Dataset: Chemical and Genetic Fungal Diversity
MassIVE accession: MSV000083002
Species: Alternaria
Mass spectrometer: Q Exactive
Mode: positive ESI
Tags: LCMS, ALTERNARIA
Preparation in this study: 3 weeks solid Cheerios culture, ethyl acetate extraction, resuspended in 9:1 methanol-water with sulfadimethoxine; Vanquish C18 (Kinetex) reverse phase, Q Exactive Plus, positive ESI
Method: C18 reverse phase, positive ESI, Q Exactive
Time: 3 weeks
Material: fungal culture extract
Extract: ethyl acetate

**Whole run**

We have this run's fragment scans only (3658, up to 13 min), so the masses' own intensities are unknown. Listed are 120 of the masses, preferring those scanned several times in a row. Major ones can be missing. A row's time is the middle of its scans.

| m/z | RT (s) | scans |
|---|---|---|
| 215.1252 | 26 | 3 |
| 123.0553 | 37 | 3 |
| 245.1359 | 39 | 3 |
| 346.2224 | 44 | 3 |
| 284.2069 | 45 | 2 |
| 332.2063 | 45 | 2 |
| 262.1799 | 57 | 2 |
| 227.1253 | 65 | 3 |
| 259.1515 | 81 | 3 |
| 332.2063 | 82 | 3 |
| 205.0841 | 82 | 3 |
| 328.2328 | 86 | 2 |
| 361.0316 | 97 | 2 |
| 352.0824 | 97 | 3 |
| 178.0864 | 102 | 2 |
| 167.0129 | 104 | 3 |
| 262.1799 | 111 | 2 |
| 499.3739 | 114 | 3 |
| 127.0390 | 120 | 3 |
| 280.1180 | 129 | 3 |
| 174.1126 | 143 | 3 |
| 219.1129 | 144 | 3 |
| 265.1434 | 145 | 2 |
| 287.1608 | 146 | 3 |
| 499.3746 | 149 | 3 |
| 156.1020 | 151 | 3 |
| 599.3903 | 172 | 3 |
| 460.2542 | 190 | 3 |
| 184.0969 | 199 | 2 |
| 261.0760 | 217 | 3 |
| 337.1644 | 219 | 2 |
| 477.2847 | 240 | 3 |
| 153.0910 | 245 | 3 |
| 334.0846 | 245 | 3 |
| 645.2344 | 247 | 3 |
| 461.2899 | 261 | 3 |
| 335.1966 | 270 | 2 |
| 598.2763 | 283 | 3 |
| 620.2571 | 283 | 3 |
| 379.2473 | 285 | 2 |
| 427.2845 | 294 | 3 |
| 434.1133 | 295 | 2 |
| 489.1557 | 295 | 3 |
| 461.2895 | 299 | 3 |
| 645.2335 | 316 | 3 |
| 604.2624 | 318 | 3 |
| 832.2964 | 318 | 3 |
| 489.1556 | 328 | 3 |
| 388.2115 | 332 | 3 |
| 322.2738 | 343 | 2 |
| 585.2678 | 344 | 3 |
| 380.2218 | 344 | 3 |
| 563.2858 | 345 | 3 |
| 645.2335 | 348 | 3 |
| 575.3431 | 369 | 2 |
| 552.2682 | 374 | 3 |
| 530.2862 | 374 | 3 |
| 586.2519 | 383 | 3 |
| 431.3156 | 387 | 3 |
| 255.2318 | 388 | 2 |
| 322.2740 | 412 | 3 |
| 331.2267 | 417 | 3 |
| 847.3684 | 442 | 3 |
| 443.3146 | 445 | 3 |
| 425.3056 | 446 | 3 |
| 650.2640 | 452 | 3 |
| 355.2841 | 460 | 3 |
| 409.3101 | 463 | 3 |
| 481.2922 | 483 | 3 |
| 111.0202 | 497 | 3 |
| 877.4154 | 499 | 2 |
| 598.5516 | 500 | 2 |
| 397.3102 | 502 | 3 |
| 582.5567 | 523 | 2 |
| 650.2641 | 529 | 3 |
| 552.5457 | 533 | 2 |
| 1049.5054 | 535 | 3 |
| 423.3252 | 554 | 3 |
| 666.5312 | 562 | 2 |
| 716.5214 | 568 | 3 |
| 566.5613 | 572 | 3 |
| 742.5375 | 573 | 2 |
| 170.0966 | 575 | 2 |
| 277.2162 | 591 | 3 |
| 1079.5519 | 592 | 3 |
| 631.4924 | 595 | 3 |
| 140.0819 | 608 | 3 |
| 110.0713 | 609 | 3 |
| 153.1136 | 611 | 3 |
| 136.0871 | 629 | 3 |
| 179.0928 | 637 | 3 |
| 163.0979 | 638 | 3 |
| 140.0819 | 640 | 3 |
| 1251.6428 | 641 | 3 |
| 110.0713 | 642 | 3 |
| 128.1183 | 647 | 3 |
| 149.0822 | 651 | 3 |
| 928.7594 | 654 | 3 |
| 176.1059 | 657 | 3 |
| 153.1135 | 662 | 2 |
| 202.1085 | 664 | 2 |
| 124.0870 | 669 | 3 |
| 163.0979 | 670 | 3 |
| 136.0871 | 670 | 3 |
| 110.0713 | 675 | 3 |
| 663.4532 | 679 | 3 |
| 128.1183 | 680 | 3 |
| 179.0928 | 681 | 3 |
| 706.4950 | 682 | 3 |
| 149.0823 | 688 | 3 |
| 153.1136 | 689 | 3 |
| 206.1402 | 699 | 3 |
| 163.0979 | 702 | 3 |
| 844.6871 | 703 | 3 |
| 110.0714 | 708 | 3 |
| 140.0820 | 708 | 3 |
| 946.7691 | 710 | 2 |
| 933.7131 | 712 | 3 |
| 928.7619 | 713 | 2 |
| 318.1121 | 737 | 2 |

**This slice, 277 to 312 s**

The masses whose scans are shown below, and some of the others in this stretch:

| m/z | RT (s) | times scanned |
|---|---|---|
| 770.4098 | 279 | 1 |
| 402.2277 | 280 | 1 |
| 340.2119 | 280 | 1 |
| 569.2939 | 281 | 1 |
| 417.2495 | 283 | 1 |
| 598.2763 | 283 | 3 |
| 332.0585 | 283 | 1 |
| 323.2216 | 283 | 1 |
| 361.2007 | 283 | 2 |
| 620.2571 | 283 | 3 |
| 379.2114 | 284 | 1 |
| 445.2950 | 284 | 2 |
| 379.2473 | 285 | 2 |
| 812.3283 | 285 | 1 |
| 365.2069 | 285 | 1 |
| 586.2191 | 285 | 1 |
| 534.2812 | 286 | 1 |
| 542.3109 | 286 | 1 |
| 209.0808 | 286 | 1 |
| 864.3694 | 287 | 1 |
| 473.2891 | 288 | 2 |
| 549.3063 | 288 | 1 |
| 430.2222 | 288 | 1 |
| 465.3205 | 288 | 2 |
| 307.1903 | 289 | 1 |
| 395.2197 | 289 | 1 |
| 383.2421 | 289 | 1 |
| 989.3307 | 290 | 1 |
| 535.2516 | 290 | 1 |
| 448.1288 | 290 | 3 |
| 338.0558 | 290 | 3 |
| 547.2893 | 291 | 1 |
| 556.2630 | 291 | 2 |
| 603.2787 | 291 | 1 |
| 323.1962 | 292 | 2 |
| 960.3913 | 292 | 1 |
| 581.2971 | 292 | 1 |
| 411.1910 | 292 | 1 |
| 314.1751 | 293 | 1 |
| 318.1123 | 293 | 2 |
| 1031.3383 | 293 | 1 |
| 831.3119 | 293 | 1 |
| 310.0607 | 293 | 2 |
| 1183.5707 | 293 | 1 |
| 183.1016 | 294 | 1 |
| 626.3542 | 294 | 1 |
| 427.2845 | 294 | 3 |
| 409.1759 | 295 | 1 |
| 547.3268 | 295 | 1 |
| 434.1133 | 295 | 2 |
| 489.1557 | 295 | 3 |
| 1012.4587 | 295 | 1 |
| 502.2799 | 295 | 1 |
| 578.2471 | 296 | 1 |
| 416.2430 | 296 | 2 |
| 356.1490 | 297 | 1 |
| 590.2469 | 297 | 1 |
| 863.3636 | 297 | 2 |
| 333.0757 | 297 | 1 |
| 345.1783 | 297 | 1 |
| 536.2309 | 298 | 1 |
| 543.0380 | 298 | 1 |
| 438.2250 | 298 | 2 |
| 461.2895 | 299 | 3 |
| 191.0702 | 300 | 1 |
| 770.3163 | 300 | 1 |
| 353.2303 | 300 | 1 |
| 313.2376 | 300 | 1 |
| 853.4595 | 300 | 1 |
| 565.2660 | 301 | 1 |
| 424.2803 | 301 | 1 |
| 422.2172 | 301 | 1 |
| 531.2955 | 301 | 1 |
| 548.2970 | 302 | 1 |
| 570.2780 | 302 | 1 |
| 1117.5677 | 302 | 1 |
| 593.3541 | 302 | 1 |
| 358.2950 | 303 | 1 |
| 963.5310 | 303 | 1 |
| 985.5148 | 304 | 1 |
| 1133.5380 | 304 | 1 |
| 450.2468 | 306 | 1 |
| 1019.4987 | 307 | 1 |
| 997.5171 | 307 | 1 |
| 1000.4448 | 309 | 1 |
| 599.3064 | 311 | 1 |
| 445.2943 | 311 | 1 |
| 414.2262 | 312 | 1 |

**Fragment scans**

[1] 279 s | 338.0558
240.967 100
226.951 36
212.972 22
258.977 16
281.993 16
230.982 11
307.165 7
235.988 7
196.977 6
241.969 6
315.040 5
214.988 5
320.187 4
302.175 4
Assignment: Likely inorganic or metal-containing ion.

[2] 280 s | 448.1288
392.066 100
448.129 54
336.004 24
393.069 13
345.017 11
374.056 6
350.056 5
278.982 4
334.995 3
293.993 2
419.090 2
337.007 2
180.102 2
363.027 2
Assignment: Likely metal adduct ion.

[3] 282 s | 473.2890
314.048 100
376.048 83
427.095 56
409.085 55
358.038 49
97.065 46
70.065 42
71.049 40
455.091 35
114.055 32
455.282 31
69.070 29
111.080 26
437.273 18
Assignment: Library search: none. No confident formula. Low-mass fragments fit 114.055 C5H8NO2+, 111.080 C7H11O+, 97.065 C6H9O+, 71.049 C4H7O+, 70.065 C4H8N+, 69.070 C5H9+.

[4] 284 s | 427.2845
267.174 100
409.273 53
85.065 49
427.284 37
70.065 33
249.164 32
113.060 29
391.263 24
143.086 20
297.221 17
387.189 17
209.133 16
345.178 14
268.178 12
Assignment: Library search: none. No confident formula. Losses from the precursor: H2O to 409.273, 2 H2O to 391.263. Low-mass fragments fit 143.086 C11H11+, 113.060 C6H9O2+, 85.065 C5H9O+, 70.065 C4H8N+.

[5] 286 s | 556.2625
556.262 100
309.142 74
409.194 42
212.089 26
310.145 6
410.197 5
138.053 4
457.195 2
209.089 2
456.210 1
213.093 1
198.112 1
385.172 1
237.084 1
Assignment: Tentative composition C27H39N3NaO8+.
Annotated peaks: 138.053 = C5H9NNaO2+; 212.089 = C8H15NNaO4+; 309.142 = C13H22N2NaO5+; 409.194 = C18H30N2NaO7+; 556.262 = C27H39N3NaO8+ precursor

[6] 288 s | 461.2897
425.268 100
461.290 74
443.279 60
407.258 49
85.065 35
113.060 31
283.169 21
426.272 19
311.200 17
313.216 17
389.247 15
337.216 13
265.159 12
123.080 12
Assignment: Composition C27H41O6+; not identified further.
Annotated peaks: 85.065 = C5H9O+; 113.060 = C6H9O2+; 123.080 = C8H11O+; 283.169 = C19H23O2+; 311.200 = C21H27O2+; 313.216 = C21H29O2+; 389.247 = C27H33O2+; 407.258 = C27H35O3+ loss of 3 H2O; 425.268 = C27H37O4+ loss of 2 H2O; 443.279 = C27H39O5+ loss of H2O; 461.290 = C27H41O6+ precursor

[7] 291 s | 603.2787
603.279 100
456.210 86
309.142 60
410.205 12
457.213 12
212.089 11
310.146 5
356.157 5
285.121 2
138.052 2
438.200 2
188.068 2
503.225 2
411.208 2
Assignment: C31H40N4NaO7+; most likely C31H40N4O7 as [M+Na]+. No structure assigned. Class: Carboxylic acids and derivatives. Another ion of the same compound would help confirm this.
Annotated peaks: 212.089 = C8H15NNaO4+; 309.142 = C13H22N2NaO5+; 356.157 = C17H23N3NaO4+; 410.205 = C21H29N3NaO4+; 456.210 = C22H31N3NaO6+; 603.279 = C31H40N4NaO7+ precursor

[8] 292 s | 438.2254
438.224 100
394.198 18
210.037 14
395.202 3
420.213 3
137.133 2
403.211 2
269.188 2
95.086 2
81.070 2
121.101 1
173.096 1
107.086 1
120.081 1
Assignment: C24H33NNaO5+; most likely C24H33NO5 as [M+Na]+. No structure assigned.
Annotated peaks: 81.070 = C6H9+; 95.086 = C7H11+; 107.086 = C8H11+; 120.081 = C8H10N+; 121.101 = C9H13+; 137.133 = C10H17+; 173.096 = C12H13O+; 210.037 = C7H9NNaO5+; 269.188 = C17H26NaO+; 394.198 = C22H29NNaO4+ loss of C2H4O; 438.224 = C24H33NNaO5+ precursor

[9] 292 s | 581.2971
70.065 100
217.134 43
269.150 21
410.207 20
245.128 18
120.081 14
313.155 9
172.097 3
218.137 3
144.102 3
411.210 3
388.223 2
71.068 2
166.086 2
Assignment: Elutes with scan 7, and together they fit one molecule, C31H40N4O7, as [M+Na]+ there and [M+H]+ here. The ion is then C31H41N4O7+.
Annotated peaks: 70.065 = C4H8N+; 120.081 = C8H10N+; 217.134 = C13H17N2O+; 245.128 = C14H17N2O2+; 269.150 = C13H21N2O4+; 313.155 = C18H21N2O3+; 410.207 = C23H28N3O4+

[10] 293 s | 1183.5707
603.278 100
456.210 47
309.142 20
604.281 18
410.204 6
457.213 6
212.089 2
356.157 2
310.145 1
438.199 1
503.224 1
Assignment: Elutes with scan 7, and together they fit one molecule, C31H40N4O7, as [M+Na]+ there and [2M+Na]+ here. So this ion is probably C62H80N8NaO14+.

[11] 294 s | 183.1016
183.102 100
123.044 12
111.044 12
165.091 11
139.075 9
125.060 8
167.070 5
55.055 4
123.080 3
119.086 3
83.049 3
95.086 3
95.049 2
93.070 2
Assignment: C10H15O3+; most likely C10H14O3 as [M+H]+. No structure assigned.
Annotated peaks: 55.055 = C4H7+; 83.049 = C5H7O+; 93.070 = C7H9+ loss of C3H6O3; 95.049 = C6H7O+ loss of C4H8O2; 95.086 = C7H11+ loss of C3H4O3; 111.044 = C6H7O2+ loss of C4H8O; 119.086 = C9H11+ loss of CH2O2 + H2O; 123.044 = C7H7O2+ loss of C3H8O; 123.080 = C8H11O+ loss of C2H4O2; 125.060 = C7H9O2+ loss of C3H6O; 139.075 = C8H11O2+ loss of C2H4O; 165.091 = C10H13O2+ loss of H2O; 167.070 = C9H11O3+ loss of CH4; 183.102 = C10H15O3+ precursor

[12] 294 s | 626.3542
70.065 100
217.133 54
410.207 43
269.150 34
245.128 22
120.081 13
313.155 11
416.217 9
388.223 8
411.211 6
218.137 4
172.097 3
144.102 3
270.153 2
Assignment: C33H48N5O7+; most likely C33H44N4O7 as [M+NH4]+. No structure assigned.
Ranked candidates for C33H44N4O7 [M+NH4]+: CC(C)C(NC(=O)OC(C)(C)C)C(=O)N1CCCC1C(=O)NC(Cc1ccccc1)C(=O)NC(Cc1ccccc1)C(=O)O 0.24; CC(C)C(O)C(=O)NC(C(=O)N1CCCC1C(=O)NC(Cc1ccccc1)C(=O)NC(Cc1ccccc1)C(=O)O)C(C)C (in silico) 0.06; none of these 0.70
Annotated peaks: 70.065 = C4H8N+; 120.081 = C8H10N+; 217.133 = C13H17N2O+; 245.128 = C14H17N2O2+; 269.150 = C13H21N2O4+; 313.155 = C18H21N2O3+; 388.223 = C21H30N3O4+; 410.207 = C23H28N3O4+; 416.217 = C22H30N3O5+

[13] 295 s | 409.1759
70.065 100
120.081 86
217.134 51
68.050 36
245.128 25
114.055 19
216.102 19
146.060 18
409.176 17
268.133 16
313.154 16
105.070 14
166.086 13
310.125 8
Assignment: C23H25N2O5+; most likely C23H24N2O5 as [M+H]+. No structure assigned.
Annotated peaks: 68.050 = C4H6N+; 70.065 = C4H8N+; 105.070 = C8H9+; 114.055 = C5H8NO2+; 120.081 = C8H10N+; 146.060 = C9H8NO+; 166.086 = C9H12NO2+; 216.102 = C13H14NO2+; 217.134 = C13H17N2O+; 245.128 = C14H17N2O2+; 268.133 = C17H18NO2+; 313.154 = C18H21N2O3+ loss of C5H4O2; 409.176 = C23H25N2O5+ precursor

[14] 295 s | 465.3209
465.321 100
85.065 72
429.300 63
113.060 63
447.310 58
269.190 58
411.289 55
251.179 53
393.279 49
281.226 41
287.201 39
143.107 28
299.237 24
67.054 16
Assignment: Composition C27H45O6+; not identified further.
Annotated peaks: 67.054 = C5H7+; 85.065 = C5H9O+; 113.060 = C6H9O2+; 143.107 = C8H15O2+; 251.179 = C19H23+; 287.201 = C19H27O2+; 299.237 = C21H31O+; 393.279 = C27H37O2+; 411.289 = C27H39O3+ loss of 3 H2O; 429.300 = C27H41O4+ loss of 2 H2O; 447.310 = C27H43O5+ loss of H2O; 465.321 = C27H45O6+ precursor

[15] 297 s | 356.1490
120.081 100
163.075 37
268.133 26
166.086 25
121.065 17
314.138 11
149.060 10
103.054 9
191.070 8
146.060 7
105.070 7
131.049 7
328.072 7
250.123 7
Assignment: Composition C20H22NO5+; not identified further.
Annotated peaks: 103.054 = C8H7+; 105.070 = C8H9+; 120.081 = C8H10N+; 121.065 = C8H9O+; 131.049 = C9H7O+; 146.060 = C9H8NO+; 149.060 = C9H9O2+; 163.075 = C10H11O2+; 166.086 = C9H12NO2+; 191.070 = C11H11O3+; 250.123 = C17H16NO+; 268.133 = C17H18NO2+ loss of C3H4O3; 314.138 = C18H20NO4+ loss of C2H2O

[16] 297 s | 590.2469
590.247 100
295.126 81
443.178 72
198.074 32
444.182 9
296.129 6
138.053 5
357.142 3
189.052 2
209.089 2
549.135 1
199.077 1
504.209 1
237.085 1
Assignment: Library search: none. Formula candidates: C30H37N3NaO8+, score 0.31.

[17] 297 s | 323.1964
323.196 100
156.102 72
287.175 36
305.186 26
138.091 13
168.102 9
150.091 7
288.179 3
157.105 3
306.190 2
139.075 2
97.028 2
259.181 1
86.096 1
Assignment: Tentative composition C17H27N2O4+.
Annotated peaks: 138.091 = C8H12NO+; 150.091 = C9H12NO+; 156.102 = C8H14NO2+; 168.102 = C9H14NO2+; 287.175 = C17H23N2O2+ loss of 2 H2O; 305.186 = C17H25N2O3+ loss of H2O; 323.196 = C17H27N2O4+ precursor

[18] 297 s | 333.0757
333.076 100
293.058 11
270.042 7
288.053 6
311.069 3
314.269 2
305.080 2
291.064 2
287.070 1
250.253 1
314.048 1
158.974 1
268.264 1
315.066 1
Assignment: Tentative composition C20H13O5+. This scan alone may not settle the call.

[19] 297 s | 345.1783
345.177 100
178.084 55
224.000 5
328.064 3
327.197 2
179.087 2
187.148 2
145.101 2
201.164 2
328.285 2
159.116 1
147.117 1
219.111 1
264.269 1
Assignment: Tentative composition C17H26N2NaO4+. Another ion of the same compound would help confirm this.
Annotated peaks: 178.084 = C8H13NNaO2+; 345.177 = C17H26N2NaO4+ precursor

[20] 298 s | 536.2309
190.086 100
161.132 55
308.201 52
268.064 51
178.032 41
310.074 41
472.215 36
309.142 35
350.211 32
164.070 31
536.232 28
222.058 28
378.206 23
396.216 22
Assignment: Tentative composition C27H38NO8S+.
Annotated peaks: 161.132 = C12H17+; 164.070 = C9H10NO2+; 178.032 = C9H8NOS+; 190.086 = C11H12NO2+; 222.058 = C11H12NO2S+; 268.064 = C12H14NO4S+; 308.201 = C21H26NO+; 310.074 = C14H16NO5S+; 350.211 = C23H28NO2+; 378.206 = C24H28NO3+; 396.216 = C24H30NO4+; 472.215 = C26H34NO5S+ loss of CH2O2 + H2O; 536.232 = C27H38NO8S+ precursor

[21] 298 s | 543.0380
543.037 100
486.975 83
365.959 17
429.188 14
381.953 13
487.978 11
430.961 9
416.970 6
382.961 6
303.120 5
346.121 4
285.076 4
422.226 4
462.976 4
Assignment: Likely inorganic or metal-containing ion.

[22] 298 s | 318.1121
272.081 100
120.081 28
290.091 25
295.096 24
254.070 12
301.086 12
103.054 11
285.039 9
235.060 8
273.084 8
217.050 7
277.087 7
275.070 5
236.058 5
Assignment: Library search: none. No confident formula. Losses from the precursor: NH3 to 301.086. Low-mass fragments fit 120.081 C8H10N+, 103.054 C8H7+.

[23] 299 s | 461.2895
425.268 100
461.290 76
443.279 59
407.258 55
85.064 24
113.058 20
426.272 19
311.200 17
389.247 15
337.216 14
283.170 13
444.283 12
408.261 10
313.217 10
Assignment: C27H41O6+; most likely C27H40O6 as [M+H]+. No structure assigned. Class: Steroids and steroid derivatives.
Annotated peaks: 283.170 = C19H23O2+; 311.200 = C21H27O2+; 313.217 = C21H29O2+; 389.247 = C27H33O2+; 407.258 = C27H35O3+ loss of 3 H2O; 425.268 = C27H37O4+ loss of 2 H2O; 443.279 = C27H39O5+ loss of H2O; 461.290 = C27H41O6+ precursor

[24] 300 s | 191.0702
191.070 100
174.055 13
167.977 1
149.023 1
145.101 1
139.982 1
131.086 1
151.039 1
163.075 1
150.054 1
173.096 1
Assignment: Composition C11H11O3+; not identified further. This scan alone may not settle the call.

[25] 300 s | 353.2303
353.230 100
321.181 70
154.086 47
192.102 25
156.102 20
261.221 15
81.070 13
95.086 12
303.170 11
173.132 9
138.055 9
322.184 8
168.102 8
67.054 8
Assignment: C18H34NaO5+; most likely C18H34O5 as [M+Na]+. No structure assigned. Some main peaks are unassigned, so the spectrum may be mixed.

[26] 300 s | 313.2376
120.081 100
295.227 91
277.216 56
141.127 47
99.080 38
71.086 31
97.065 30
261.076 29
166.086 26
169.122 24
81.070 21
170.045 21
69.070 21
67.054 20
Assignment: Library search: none. No confident formula. Losses from the precursor: H2O to 295.227, 2 H2O to 277.216. Low-mass fragments fit 169.122 C10H17O2+, 141.127 C9H17O+, 120.081 C8H10N+, 99.080 C6H11O+, 97.065 C6H9O+, 81.070 C6H9+, 71.086 C5H11+, 69.070 C5H9+, 67.054 C5H7+.

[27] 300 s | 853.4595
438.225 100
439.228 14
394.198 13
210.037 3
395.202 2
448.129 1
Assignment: Elutes with scan 8, and together they fit one molecule, C24H33NO5, as [M+Na]+ there and [2M+Na]+ here. So this ion is probably C48H66N2NaO10+.
Annotated peaks: 394.198 = C22H29NNaO4+; 438.225 = C24H33NNaO5+

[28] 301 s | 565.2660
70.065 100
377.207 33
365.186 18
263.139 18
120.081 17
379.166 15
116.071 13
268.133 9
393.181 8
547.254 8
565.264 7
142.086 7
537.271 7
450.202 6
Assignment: C30H37N4O7+; most likely C30H36N4O7 as [M+H]+. No structure assigned. Class: Peptidomimetics.
Ranked candidates for C30H36N4O7 [M+H]+: CC1NC(=O)C(C(C)O)NC(=O)C(Cc2ccccc2)NC(=O)C(Cc2ccccc2)OC(=O)C2CCCN2C1=O (in silico) 0.19; none of these 0.81
Annotated peaks: 70.065 = C4H8N+; 116.071 = C5H10NO2+; 120.081 = C8H10N+; 142.086 = C7H12NO2+; 263.139 = C14H19N2O3+; 268.133 = C17H18NO2+; 365.186 = C22H25N2O3+; 377.207 = C20H29N2O5+; 379.166 = C22H23N2O4+; 393.181 = C23H25N2O4+; 450.202 = C25H28N3O5+; 537.271 = C29H37N4O6+ loss of CO; 547.254 = C30H35N4O6+ loss of H2O; 565.264 = C30H37N4O7+ precursor

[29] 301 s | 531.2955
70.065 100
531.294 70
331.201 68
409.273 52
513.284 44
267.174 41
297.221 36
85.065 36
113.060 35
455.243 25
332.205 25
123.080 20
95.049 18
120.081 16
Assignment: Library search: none. No confident formula. Losses from the precursor: H2O to 513.284. Low-mass fragments fit 123.080 C8H11O+, 120.081 C8H10N+, 113.060 C6H9O2+, 95.049 C6H7O+, 85.065 C5H9O+, 70.065 C4H8N+.

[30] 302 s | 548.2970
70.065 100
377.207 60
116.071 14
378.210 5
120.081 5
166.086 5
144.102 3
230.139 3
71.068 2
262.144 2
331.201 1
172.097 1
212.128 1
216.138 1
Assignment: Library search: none. Formula candidates: C28H42N3O8+, score 0.26. Low-mass fragments fit 116.071 C5H10NO2+, 70.065 C4H8N+.

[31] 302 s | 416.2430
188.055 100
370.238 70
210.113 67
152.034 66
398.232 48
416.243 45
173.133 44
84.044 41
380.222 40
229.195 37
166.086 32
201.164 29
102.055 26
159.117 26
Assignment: Composition C24H34NO5+; not identified further.
Annotated peaks: 84.044 = C4H6NO+; 102.055 = C4H8NO2+; 152.034 = C7H6NO3+; 159.117 = C12H15+; 166.086 = C9H12NO2+; 173.133 = C13H17+; 188.055 = C7H10NO5+; 201.164 = C15H21+; 210.113 = C11H16NO3+; 229.195 = C17H25+; 370.238 = C23H32NO3+ loss of CH2O2; 380.222 = C24H30NO3+ loss of 2 H2O; 398.232 = C24H32NO4+ loss of H2O; 416.243 = C24H34NO5+ precursor

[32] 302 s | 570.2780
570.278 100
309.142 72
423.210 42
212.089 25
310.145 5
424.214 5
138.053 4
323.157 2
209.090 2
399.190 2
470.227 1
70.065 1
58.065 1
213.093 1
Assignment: C28H41N3NaO8+; most likely C28H41N3O8 as [M+Na]+. No structure assigned.
Annotated peaks: 138.053 = C5H9NNaO2+; 212.089 = C8H15NNaO4+; 309.142 = C13H22N2NaO5+; 423.210 = C19H32N2NaO7+; 570.278 = C28H41N3NaO8+ precursor

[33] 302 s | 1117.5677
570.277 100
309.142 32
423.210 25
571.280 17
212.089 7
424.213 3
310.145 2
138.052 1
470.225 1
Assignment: Appears at about the same time as scan 32, and the two masses fit one molecule, C28H41N3O8, as [M+Na]+ there and [2M+Na]+ here. Going by this scan only: Tentative composition C52H92N2NaO18P2+. Another ion of the same compound would help confirm this. Some main peaks are unassigned, so the spectrum may be mixed.

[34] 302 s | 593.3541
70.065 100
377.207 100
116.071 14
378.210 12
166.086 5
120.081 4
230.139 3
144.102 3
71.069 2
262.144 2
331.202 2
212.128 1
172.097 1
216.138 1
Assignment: Tentative composition C30H49N4O8+. Another ion of the same compound would help confirm this.
Annotated peaks: 70.065 = C4H8N+; 116.071 = C5H10NO2+; 166.086 = C9H12NO2+; 377.207 = C20H29N2O5+

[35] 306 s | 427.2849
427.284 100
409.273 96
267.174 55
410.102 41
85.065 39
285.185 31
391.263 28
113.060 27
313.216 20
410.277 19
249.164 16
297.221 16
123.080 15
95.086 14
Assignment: Composition C27H39O4+; not identified further.
Annotated peaks: 85.065 = C5H9O+; 95.086 = C7H11+; 113.060 = C6H9O2+; 123.080 = C8H11O+; 249.164 = C19H21+; 267.174 = C19H23O+; 285.185 = C19H25O2+; 297.221 = C21H29O+; 313.216 = C21H29O2+; 391.263 = C27H35O2+ loss of 2 H2O; 409.273 = C27H37O3+ loss of H2O; 427.284 = C27H39O4+ precursor

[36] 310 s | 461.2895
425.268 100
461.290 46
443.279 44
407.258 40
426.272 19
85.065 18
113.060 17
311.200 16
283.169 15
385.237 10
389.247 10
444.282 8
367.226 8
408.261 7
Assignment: Composition C27H41O6+; not identified further.
Annotated peaks: 85.065 = C5H9O+; 113.060 = C6H9O2+; 283.169 = C19H23O2+; 311.200 = C21H27O2+; 367.226 = C24H31O3+; 385.237 = C24H33O4+ loss of C3H8O2; 389.247 = C27H33O2+; 407.258 = C27H35O3+ loss of 3 H2O; 425.268 = C27H37O4+ loss of 2 H2O; 443.279 = C27H39O5+ loss of H2O; 461.290 = C27H41O6+ precursor

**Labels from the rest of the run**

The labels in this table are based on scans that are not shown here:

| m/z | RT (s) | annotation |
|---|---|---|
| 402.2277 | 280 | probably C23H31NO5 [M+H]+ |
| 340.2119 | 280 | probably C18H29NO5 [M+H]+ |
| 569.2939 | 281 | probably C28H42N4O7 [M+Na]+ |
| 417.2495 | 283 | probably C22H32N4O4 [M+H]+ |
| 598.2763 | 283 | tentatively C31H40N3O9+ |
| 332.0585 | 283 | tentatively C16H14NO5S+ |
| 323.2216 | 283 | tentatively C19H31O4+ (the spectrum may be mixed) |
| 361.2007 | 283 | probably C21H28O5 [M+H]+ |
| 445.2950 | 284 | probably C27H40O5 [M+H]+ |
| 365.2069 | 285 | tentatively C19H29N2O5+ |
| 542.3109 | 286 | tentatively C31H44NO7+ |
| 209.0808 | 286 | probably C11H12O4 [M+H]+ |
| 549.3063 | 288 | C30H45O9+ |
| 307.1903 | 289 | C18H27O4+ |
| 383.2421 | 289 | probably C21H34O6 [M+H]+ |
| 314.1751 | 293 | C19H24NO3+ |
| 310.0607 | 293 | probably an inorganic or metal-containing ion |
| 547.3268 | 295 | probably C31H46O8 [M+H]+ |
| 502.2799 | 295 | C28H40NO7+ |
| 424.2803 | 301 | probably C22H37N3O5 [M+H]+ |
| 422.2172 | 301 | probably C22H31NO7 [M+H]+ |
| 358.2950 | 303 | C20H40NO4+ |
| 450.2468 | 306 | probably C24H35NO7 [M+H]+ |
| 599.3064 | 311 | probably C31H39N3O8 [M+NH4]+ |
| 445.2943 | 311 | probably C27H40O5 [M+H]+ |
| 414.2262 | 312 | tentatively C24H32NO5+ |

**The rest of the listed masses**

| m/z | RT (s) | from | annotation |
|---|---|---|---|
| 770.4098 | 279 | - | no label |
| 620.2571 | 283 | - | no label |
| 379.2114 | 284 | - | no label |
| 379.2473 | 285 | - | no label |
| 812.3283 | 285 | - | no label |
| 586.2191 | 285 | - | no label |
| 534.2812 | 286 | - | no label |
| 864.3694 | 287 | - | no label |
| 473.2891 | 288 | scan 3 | no label |
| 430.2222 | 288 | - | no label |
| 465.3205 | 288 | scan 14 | C27H45O6+ |
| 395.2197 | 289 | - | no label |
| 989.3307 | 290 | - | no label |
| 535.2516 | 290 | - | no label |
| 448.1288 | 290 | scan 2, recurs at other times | probably a metal adduct ion (perhaps background, or a peak's tail) |
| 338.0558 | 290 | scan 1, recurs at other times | probably an inorganic or metal-containing ion (perhaps background, or a peak's tail) |
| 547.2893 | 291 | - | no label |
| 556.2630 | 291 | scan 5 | tentatively C27H39N3NaO8+ |
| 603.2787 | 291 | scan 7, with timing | probably [M+Na]+ of the molecule that gives 581.2971 (C31H40N4O7) |
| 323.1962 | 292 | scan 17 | tentatively C17H27N2O4+ |
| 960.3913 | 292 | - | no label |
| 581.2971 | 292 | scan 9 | probably C31H40N4O7 [M+H]+ |
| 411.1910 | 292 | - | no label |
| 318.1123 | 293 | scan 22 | no label |
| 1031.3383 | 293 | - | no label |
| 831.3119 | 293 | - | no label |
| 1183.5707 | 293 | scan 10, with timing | probably [2M+Na]+ of the molecule that gives 581.2971 (C31H40N4O7) |
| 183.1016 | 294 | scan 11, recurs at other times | probably C10H14O3 [M+H]+ (perhaps background, or a peak's tail) |
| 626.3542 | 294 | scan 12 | probably C33H44N4O7 [M+NH4]+ |
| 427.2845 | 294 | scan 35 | C27H39O4+ |
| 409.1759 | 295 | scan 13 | probably C23H24N2O5 [M+H]+ |
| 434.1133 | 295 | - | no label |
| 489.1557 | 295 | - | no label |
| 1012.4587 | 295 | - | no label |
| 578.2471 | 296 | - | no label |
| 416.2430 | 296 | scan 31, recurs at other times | C24H34NO5+ (perhaps background, or a peak's tail) |
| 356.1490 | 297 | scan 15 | C20H22NO5+ |
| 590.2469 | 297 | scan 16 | no label |
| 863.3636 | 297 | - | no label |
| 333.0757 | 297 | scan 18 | tentatively C20H13O5+ |
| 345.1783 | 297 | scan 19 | tentatively C17H26N2NaO4+ |
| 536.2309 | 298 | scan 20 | tentatively C27H38NO8S+ |
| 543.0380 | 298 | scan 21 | probably an inorganic or metal-containing ion |
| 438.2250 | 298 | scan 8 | probably C24H33NO5 [M+Na]+ |
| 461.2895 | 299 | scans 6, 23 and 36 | probably C27H40O6 [M+H]+ |
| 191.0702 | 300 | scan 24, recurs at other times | probably C11H11O3+ (perhaps background, or a peak's tail) |
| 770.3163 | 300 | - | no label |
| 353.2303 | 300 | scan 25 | probably C18H34O5 [M+Na]+ (the spectrum may be mixed) |
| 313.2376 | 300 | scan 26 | no label |
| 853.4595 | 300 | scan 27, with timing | probably [2M+Na]+ of the molecule that gives 438.2250 (C24H33NO5) |
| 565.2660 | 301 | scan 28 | probably C30H36N4O7 [M+H]+ |
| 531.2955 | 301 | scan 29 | no label |
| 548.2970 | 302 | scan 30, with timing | probably [M+H]+ of the molecule that gives 570.2780 (C28H41N3O8) |
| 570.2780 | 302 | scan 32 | probably C28H41N3O8 [M+Na]+ |
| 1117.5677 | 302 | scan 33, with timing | tentatively C52H92N2NaO18P2+ (the spectrum may be mixed), though it may just be [2M+Na]+ of the molecule that gives 570.2780 (C28H41N3O8) |
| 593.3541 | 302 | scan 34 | tentatively C30H49N4O8+ |
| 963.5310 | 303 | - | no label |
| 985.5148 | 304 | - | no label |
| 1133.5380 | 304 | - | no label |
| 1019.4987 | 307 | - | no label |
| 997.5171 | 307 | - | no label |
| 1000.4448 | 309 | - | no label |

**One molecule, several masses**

- At 292 s, 3 masses probably come from one molecule, C31H40N4O7: 581.2971 [M+H]+, 603.2787 [M+Na]+ and 1183.5707 [2M+Na]+.
- At 298 s, 2 masses probably come from one molecule, C24H33NO5: 438.2250 [M+Na]+ and 853.4595 [2M+Na]+.
- At 302 s, 2 masses probably come from one molecule, C28H41N3O8: 570.2780 [M+Na]+ and 548.2970 [M+H]+.